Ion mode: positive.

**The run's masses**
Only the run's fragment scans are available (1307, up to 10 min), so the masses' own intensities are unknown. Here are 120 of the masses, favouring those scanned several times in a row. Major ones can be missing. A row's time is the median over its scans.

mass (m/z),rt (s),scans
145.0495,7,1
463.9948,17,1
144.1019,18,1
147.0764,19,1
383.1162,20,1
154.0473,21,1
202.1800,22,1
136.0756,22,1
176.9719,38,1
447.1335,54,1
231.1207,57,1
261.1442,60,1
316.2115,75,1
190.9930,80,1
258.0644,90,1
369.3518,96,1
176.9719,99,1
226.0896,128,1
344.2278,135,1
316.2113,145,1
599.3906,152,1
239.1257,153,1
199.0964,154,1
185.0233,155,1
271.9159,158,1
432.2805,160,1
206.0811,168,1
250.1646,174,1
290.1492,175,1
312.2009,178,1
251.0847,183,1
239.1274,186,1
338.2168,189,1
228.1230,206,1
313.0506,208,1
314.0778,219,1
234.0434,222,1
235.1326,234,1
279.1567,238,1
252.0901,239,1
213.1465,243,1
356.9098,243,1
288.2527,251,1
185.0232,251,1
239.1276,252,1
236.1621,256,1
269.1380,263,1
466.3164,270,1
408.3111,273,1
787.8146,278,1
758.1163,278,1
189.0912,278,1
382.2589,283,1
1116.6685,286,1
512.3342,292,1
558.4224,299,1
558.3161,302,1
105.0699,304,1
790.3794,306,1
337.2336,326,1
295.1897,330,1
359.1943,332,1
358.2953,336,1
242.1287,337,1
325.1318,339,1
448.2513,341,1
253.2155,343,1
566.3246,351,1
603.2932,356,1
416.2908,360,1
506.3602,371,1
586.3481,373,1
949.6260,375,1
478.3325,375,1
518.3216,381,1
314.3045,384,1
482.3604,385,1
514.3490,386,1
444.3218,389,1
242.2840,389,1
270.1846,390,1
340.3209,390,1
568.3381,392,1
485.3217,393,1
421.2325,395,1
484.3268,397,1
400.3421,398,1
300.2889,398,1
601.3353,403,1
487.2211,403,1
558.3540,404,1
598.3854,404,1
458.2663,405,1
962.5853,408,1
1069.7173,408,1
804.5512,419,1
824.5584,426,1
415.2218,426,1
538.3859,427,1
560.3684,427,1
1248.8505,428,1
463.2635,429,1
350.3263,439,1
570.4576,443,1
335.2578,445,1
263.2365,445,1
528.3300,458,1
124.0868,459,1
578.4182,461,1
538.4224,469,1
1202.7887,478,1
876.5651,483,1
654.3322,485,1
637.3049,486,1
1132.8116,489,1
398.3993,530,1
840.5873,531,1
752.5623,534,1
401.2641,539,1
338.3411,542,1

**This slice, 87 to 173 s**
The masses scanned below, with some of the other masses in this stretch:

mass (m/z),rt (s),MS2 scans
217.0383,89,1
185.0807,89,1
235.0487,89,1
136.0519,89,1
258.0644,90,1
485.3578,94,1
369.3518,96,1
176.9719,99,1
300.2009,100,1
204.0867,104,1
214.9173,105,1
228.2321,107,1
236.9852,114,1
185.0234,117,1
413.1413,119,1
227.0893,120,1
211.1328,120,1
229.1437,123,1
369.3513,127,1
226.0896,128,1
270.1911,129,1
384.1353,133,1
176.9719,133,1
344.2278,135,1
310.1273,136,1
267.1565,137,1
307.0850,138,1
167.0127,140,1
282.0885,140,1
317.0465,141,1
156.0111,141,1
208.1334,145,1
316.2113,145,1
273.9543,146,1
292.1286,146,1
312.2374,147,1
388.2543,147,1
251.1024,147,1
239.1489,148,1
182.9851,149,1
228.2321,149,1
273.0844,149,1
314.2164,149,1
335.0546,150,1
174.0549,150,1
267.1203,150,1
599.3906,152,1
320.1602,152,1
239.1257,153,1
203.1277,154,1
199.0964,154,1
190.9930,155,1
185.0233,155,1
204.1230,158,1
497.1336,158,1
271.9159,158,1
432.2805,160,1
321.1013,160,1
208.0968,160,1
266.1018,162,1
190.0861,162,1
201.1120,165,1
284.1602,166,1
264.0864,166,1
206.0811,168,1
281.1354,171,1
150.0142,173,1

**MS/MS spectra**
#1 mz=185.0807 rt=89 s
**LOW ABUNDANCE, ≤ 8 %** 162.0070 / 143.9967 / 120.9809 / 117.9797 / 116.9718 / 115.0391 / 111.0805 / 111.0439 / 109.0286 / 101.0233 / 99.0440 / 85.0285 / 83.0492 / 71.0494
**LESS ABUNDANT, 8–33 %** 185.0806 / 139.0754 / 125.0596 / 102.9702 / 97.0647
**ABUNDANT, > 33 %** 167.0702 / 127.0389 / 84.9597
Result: Likely formula C9H12O4 ([M+H]+, ion C9H13O4+).
Peaks: 185.0806 C9H13O4+ (precursor); 167.0702 C9H11O3+; 139.0754 C8H11O2+; 127.0389 C6H7O3+; 125.0596 C7H9O2+; 111.0805 C7H11O+; 111.0439 C6H7O2+; 101.0233 C4H5O3+; 99.0440 C5H7O2+; 97.0647 C6H9O+; 71.0494 C4H7O+

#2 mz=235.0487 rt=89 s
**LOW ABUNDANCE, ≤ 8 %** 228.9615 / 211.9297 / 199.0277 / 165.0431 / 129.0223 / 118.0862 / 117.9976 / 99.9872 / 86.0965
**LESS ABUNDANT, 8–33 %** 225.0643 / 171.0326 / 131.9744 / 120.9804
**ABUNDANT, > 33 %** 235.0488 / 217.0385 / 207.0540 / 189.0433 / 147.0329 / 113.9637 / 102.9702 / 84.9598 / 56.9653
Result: Reads as calcium adduct ion (CaC7H15O6+).

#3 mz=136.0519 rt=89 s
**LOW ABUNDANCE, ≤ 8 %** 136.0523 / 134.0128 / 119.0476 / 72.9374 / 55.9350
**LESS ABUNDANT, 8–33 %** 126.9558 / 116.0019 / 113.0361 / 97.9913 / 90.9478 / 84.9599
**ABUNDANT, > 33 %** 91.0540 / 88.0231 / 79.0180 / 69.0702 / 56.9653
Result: By mass alone: 91.0540 C7H7+, 79.0180 C5H3O+, 69.0702 C5H9+. Often a marker: 91.0540 (benzyl or tropylium); isomers are possible. No formula scored well. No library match.

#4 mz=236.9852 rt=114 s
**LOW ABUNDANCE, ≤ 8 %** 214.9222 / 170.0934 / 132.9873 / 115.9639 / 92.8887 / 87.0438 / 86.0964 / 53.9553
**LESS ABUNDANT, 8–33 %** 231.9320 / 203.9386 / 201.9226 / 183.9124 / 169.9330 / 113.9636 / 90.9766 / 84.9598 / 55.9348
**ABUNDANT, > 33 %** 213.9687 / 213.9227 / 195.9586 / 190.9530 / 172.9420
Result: Likely inorganic or metal-containing ion.

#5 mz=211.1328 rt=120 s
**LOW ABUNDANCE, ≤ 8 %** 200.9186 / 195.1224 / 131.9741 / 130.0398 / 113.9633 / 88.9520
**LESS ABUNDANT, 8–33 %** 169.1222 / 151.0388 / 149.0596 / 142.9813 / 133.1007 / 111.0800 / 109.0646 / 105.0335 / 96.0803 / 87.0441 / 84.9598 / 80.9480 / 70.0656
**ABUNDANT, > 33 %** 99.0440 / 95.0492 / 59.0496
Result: Precursor loses C2H2O to 169.1222. By mass alone: 169.1222 C10H17O2+, 133.1007 C10H13+, 109.0646 C7H9O+, 99.0440 C5H7O2+, 95.0492 C6H7O+, 87.0441 C4H7O2+, 59.0496 C3H7O+. No formula scored well. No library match.

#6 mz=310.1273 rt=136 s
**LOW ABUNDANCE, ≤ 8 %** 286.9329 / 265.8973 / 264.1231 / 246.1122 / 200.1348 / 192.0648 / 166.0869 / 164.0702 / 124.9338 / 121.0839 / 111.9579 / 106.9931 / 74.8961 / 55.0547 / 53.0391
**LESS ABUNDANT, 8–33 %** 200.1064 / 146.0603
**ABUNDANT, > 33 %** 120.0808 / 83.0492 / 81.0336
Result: Candidate ion formulas, none certain: C15H20NO6+ 0.65. Top candidate: [M+H]+ of C15H19NO6. Assuming C15H20NO6+: assigned ions: 264.1231 C14H18NO4+, 246.1122 C14H16NO3+, 200.1064 C13H14NO+, 166.0869 C9H12NO2+, 164.0702 C9H10NO2+, 146.0603 C9H8NO+, 120.0808 C8H10N+, 83.0492 C5H7O+, 81.0336 C5H5O+, 55.0547 C4H7+. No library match.

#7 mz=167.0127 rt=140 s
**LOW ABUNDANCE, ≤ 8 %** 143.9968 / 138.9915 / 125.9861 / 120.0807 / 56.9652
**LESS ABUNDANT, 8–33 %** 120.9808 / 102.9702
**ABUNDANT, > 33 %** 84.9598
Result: Likely inorganic or metal-containing ion.

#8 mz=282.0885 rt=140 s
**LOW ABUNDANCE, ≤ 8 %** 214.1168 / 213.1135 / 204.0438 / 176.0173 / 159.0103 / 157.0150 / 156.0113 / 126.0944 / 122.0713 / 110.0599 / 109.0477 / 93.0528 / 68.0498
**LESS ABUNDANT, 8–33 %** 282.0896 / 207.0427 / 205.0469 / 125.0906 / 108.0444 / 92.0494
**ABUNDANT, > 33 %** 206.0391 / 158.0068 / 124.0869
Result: By mass alone: 124.0869 C6H10N3+, 108.0444 C6H6NO+, 92.0494 C6H6N+. No formula scored well. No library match.

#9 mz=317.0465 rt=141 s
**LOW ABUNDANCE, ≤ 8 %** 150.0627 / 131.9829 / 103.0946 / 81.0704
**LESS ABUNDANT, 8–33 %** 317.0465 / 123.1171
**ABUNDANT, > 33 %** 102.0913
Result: By mass alone: 102.0913 C5H12NO+. No formula scored well. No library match.

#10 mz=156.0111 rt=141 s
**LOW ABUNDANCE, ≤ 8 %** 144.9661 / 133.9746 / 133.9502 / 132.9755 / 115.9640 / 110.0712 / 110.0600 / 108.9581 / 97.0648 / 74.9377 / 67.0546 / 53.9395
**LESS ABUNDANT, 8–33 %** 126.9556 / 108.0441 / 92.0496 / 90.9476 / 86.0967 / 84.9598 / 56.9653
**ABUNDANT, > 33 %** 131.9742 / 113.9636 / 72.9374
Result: Likely inorganic or metal-containing ion.

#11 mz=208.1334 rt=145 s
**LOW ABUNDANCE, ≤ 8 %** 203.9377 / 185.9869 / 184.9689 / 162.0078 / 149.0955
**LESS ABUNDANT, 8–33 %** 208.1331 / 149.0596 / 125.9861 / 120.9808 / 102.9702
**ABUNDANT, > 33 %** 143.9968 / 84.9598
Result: Ion formula probably C12H18NO2+. Some main peaks are unassigned, so the spectrum may be mixed.

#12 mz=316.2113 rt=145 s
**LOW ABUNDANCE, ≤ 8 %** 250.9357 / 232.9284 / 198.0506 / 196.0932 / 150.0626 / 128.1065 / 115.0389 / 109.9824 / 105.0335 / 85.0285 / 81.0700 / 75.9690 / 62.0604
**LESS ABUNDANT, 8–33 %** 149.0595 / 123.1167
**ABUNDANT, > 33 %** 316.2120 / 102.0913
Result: Likely formula C16H29NO5 ([M+H]+, ion C16H30NO5+). Likely class: Fatty Acyls.
Possible structures for C16H29NO5 [M+H]+ (probability): COC(=O)CCC(=O)OCCN1C(C)(C)CC(O)CC1(C)C: 21%; COC(=O)CCC(=O)OC1CC(C)(C)N(CCO)C(C)(C)C1 (in silico): 6%; something else: 73%
Peaks: 316.2120 C16H30NO5+ (precursor); 149.0595 C9H9O2+; 123.1167 C9H15+; 115.0389 C5H7O3+; 105.0335 C7H5O+; 102.0913 C5H12NO+

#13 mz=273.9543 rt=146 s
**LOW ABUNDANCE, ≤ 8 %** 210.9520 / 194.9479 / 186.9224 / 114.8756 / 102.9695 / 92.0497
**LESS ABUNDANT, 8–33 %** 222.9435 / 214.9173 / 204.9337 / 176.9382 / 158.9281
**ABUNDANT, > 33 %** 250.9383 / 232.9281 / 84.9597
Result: Likely inorganic or metal-containing ion.

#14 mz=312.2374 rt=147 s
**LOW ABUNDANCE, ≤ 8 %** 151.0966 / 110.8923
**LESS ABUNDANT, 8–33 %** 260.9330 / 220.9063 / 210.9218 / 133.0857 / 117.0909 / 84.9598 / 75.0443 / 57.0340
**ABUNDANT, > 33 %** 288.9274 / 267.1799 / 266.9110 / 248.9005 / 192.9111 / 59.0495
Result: Ion formula probably C14H34NO6+. Some main peaks are unassigned, so the spectrum may be mixed.

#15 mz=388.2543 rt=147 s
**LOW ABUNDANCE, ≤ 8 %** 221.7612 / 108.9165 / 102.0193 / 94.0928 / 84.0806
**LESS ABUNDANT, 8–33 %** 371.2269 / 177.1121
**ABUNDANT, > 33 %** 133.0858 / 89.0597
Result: Likely Octaethylene glycol, OCCOCCOCCOCCOCCOCCOCCOCCO (C16H34O9, [M+NH4]+). Likely class: Organooxygen compounds.
Possible structures for C16H34O9 [M+NH4]+ (probability): Octaethylene glycol, OCCOCCOCCOCCOCCOCCOCCOCCO: 89%; something else: 11%
Peaks: 371.2269 C16H35O9+; 177.1121 C8H17O4+; 133.0858 C6H13O3+; 89.0597 C4H9O2+

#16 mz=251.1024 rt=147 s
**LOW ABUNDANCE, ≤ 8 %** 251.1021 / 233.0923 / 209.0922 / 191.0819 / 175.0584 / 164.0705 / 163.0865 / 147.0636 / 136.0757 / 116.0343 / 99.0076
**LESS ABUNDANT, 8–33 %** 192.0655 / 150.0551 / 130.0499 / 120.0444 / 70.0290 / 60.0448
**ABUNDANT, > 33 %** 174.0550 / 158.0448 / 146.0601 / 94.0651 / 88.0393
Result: [M+H]+ of C12H14N2O4; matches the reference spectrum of CC(=O)NC(CC(=O)c1ccccc1N)C(=O)O.
Peaks: 251.1021 C12H15N2O4+ (precursor); 233.0923 C12H13N2O3+; 209.0922 C10H13N2O3+; 192.0655 C10H10NO3+; 191.0819 C10H11N2O2+; 174.0550 C10H8NO2+; 164.0705 C9H10NO2+; 163.0865 C9H11N2O+; 158.0448 C6H8NO4+; 150.0551 C8H8NO2+; 146.0601 C9H8NO+; 136.0757 C8H10NO+; 130.0499 C5H8NO3+; 120.0444 C7H6NO+; 116.0343 C4H6NO3+; 99.0076 C4H3O3+; 94.0651 C6H8N+; 88.0393 C3H6NO2+; 70.0290 C3H4NO+; 60.0448 C2H6NO+

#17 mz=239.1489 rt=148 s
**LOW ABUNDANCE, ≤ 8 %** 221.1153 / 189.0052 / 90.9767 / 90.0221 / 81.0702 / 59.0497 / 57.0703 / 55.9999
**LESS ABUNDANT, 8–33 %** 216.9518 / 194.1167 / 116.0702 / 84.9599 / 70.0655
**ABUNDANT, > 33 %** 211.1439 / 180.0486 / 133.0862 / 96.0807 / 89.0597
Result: By mass alone: 133.0862 C6H13O3+, 116.0702 C5H10NO2+, 96.0807 C6H10N+, 89.0597 C4H9O2+, 70.0655 C4H8N+, 59.0497 C3H7O+, 57.0703 C4H9+. Often a marker: 133.0862 (polyethylene glycol unit), 89.0597 (polyethylene glycol unit), 70.0655 (proline immonium); isomers are possible. No formula scored well. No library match.

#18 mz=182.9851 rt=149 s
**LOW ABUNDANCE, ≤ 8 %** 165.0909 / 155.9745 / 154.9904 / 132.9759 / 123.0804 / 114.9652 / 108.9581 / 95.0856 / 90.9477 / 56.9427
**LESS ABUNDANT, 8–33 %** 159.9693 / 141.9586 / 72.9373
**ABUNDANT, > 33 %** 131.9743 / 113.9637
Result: Likely inorganic or metal-containing ion.

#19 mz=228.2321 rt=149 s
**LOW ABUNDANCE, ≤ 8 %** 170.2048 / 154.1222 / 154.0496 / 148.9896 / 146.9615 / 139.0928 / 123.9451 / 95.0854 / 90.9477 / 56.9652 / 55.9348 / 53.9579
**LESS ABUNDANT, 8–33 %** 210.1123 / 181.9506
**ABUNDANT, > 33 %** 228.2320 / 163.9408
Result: Likely inorganic or metal-containing ion. A better scan would help confirm this.

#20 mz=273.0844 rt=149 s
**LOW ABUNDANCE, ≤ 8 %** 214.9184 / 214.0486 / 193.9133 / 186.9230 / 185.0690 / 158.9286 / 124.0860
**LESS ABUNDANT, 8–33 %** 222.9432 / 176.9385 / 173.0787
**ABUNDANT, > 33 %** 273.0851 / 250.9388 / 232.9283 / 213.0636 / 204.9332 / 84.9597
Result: Comes out with scan 16, and together they fit one molecule, C12H14N2O4, as [M+H]+ there and [M+Na]+ here. So this ion is probably C12H14N2NaO4+.

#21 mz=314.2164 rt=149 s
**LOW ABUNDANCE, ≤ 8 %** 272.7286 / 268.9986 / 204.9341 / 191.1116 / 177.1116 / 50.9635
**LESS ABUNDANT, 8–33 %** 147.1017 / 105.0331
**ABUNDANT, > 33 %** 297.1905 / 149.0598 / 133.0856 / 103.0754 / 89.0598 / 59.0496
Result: Likely hexaethylene glycol monomethyl ether, COCCOCCOCCOCCOCCOCCO (C13H28O7, [M+NH4]+). Likely class: Organooxygen compounds.
Possible structures for C13H28O7 [M+NH4]+ (probability): hexaethylene glycol monomethyl ether, COCCOCCOCCOCCOCCOCCO: 73%; something else: 27%
Peaks: 297.1905 C13H29O7+; 149.0598 C9H9O2+; 147.1017 C7H15O3+; 133.0856 C6H13O3+; 105.0331 C7H5O+; 103.0754 C5H11O2+; 89.0598 C4H9O2+; 59.0496 C3H7O+

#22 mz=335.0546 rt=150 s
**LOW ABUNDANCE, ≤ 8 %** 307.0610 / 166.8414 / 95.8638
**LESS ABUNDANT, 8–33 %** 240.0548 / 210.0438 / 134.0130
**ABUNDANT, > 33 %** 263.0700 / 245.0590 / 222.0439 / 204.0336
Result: Reads as calcium adduct ion (CaC13H15N2O6+).

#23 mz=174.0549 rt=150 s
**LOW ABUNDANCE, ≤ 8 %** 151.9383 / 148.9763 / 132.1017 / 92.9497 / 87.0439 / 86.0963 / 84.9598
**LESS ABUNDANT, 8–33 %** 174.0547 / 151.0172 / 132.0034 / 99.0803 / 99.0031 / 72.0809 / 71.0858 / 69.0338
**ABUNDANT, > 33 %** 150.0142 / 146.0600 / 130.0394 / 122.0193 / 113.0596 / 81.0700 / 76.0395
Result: Ion formula probably C10H8NO2+. This spectrum alone may not be enough to confirm it. Some main peaks are unassigned, so the spectrum may be mixed.

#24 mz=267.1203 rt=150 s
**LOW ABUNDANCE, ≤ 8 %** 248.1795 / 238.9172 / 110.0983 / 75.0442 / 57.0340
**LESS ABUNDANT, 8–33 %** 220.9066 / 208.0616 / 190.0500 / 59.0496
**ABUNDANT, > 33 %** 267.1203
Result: Ion formula probably C12H20NaO5+. Another ion of the same compound would help confirm this.

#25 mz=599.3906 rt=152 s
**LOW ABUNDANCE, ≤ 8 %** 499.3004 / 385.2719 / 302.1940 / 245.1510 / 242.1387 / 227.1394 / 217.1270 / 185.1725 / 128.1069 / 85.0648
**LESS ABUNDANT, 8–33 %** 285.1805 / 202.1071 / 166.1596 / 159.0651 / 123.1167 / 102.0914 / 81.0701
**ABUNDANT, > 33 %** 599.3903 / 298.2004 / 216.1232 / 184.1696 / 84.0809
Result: Ion formula probably C31H55N2O9+.
Peaks: 599.3903 C31H55N2O9+ (precursor); 499.3004 C25H43N2O8+; 298.2004 C16H28NO4+; 285.1805 C14H25N2O4+; 242.1387 C12H20NO4+; 216.1232 C10H18NO4+; 202.1071 C9H16NO4+; 184.1696 C11H22NO+; 166.1596 C11H20N+; 159.0651 C7H11O4+; 123.1167 C9H15+; 102.0914 C5H12NO+; 84.0809 C5H10N+; 81.0701 C6H9+

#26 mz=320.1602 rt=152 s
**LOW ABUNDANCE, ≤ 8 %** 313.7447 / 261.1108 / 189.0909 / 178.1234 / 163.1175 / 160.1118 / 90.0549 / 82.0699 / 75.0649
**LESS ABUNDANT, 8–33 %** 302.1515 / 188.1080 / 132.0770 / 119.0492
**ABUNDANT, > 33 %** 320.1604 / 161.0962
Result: Candidate ion formulas, none certain: C16H22N3O4+ 0.90. Top candidate: [M+H]+ of C16H21N3O4. Assuming C16H22N3O4+: assigned ions: 189.0909 C12H13O2+, 188.1080 C12H14NO+, 178.1234 C11H16NO+, 161.0962 C11H13O+, 160.1118 C11H14N+, 132.0770 C4H10N3O2+, 119.0492 C8H7O+, 90.0549 C3H8NO2+. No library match.

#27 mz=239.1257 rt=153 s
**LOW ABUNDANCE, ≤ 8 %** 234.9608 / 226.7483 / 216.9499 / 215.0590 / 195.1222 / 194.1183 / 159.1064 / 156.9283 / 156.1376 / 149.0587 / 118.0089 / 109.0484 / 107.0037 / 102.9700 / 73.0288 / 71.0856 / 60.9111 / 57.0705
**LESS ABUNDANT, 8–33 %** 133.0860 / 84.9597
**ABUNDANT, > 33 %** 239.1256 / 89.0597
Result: By mass alone: 133.0860 C6H13O3+, 89.0597 C4H9O2+, 73.0288 C3H5O2+, 71.0856 C5H11+, 57.0705 C4H9+. Often a marker: 133.0860 (polyethylene glycol unit), 89.0597 (polyethylene glycol unit); isomers are possible. No formula scored well. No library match.

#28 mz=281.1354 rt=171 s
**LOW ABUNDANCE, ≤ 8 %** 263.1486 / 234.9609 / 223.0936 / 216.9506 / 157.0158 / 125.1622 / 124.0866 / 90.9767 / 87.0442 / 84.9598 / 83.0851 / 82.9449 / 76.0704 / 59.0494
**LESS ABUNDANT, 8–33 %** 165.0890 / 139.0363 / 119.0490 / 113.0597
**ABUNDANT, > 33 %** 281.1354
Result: By mass alone: 124.0866 C6H10N3+, 113.0597 C6H9O2+, 87.0442 C4H7O2+, 83.0851 C6H11+, 59.0494 C3H7O+. Candidate ion formulas, none certain: C11H17N6O3+ 0.29. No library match.

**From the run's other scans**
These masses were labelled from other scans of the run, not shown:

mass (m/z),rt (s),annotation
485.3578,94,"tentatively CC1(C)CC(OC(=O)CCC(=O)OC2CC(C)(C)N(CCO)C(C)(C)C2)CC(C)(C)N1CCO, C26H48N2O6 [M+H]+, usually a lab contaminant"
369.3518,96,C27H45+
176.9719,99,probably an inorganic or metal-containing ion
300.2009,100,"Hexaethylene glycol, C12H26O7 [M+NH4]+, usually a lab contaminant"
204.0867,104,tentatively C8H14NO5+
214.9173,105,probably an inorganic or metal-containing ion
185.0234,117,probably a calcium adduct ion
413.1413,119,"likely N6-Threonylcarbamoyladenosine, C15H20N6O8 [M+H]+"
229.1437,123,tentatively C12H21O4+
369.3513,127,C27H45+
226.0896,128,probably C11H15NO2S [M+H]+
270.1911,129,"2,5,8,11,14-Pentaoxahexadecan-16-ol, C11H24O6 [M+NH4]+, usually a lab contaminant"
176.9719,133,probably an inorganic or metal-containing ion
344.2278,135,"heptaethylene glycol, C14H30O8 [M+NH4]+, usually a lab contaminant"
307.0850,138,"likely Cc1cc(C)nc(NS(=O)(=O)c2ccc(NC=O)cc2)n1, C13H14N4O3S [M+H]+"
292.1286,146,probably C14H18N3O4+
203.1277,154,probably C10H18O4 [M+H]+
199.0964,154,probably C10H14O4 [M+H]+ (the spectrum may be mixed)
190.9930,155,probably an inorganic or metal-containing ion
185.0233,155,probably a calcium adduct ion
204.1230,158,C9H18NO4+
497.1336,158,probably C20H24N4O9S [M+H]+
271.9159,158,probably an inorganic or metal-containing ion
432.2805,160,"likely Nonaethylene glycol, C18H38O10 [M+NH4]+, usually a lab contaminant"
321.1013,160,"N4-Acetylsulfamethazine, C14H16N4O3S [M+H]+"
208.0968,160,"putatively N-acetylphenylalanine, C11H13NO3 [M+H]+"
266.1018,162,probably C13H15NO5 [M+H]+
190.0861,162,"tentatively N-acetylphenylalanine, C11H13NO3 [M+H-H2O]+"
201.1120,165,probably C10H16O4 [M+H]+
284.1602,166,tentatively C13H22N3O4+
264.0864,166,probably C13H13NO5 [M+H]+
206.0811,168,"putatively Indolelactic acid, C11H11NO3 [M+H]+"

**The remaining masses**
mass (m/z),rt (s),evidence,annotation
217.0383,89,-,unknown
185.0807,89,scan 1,probably C9H12O4 [M+H]+
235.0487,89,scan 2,probably a calcium adduct ion
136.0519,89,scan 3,unknown
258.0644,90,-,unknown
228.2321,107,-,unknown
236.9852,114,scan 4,probably an inorganic or metal-containing ion
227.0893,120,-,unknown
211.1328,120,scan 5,unknown
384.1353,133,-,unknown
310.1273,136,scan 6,unknown
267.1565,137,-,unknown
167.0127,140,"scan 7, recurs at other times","probably an inorganic or metal-containing ion (perhaps background, or a peak's tail)"
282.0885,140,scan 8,unknown
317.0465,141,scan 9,unknown
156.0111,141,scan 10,probably an inorganic or metal-containing ion
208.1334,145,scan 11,tentatively C12H18NO2+ (the spectrum may be mixed)
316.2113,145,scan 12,probably C16H29NO5 [M+H]+
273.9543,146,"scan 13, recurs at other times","probably an inorganic or metal-containing ion (perhaps background, or a peak's tail)"
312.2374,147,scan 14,tentatively C14H34NO6+ (the spectrum may be mixed)
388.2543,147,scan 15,"likely Octaethylene glycol, C16H34O9 [M+NH4]+, usually a lab contaminant"
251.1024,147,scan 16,"putatively CC(=O)NC(CC(=O)c1ccccc1N)C(=O)O, C12H14N2O4 [M+H]+"
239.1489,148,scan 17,unknown
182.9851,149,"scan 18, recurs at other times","probably an inorganic or metal-containing ion (perhaps background, or a peak's tail)"
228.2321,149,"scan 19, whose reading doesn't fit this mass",unknown
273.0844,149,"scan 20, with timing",probably [M+Na]+ of the molecule that gives 251.1024 (putatively CC(=O)NC(CC(=O)c1ccccc1N)C(=O)O)
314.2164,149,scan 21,"likely hexaethylene glycol monomethyl ether, C13H28O7 [M+NH4]+, usually a lab contaminant"
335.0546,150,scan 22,probably a calcium adduct ion
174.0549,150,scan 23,tentatively C10H8NO2+ (the spectrum may be mixed)
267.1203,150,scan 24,tentatively C12H20NaO5+
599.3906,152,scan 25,tentatively C31H55N2O9+
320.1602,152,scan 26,unknown
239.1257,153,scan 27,unknown
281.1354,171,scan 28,unknown
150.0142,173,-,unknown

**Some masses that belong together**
- At 147 s, 2 masses probably come from one molecule, putatively CC(=O)NC(CC(=O)c1ccccc1N)C(=O)O (C12H14N2O4): 251.1024 [M+H]+ and 273.0844 [M+Na]+.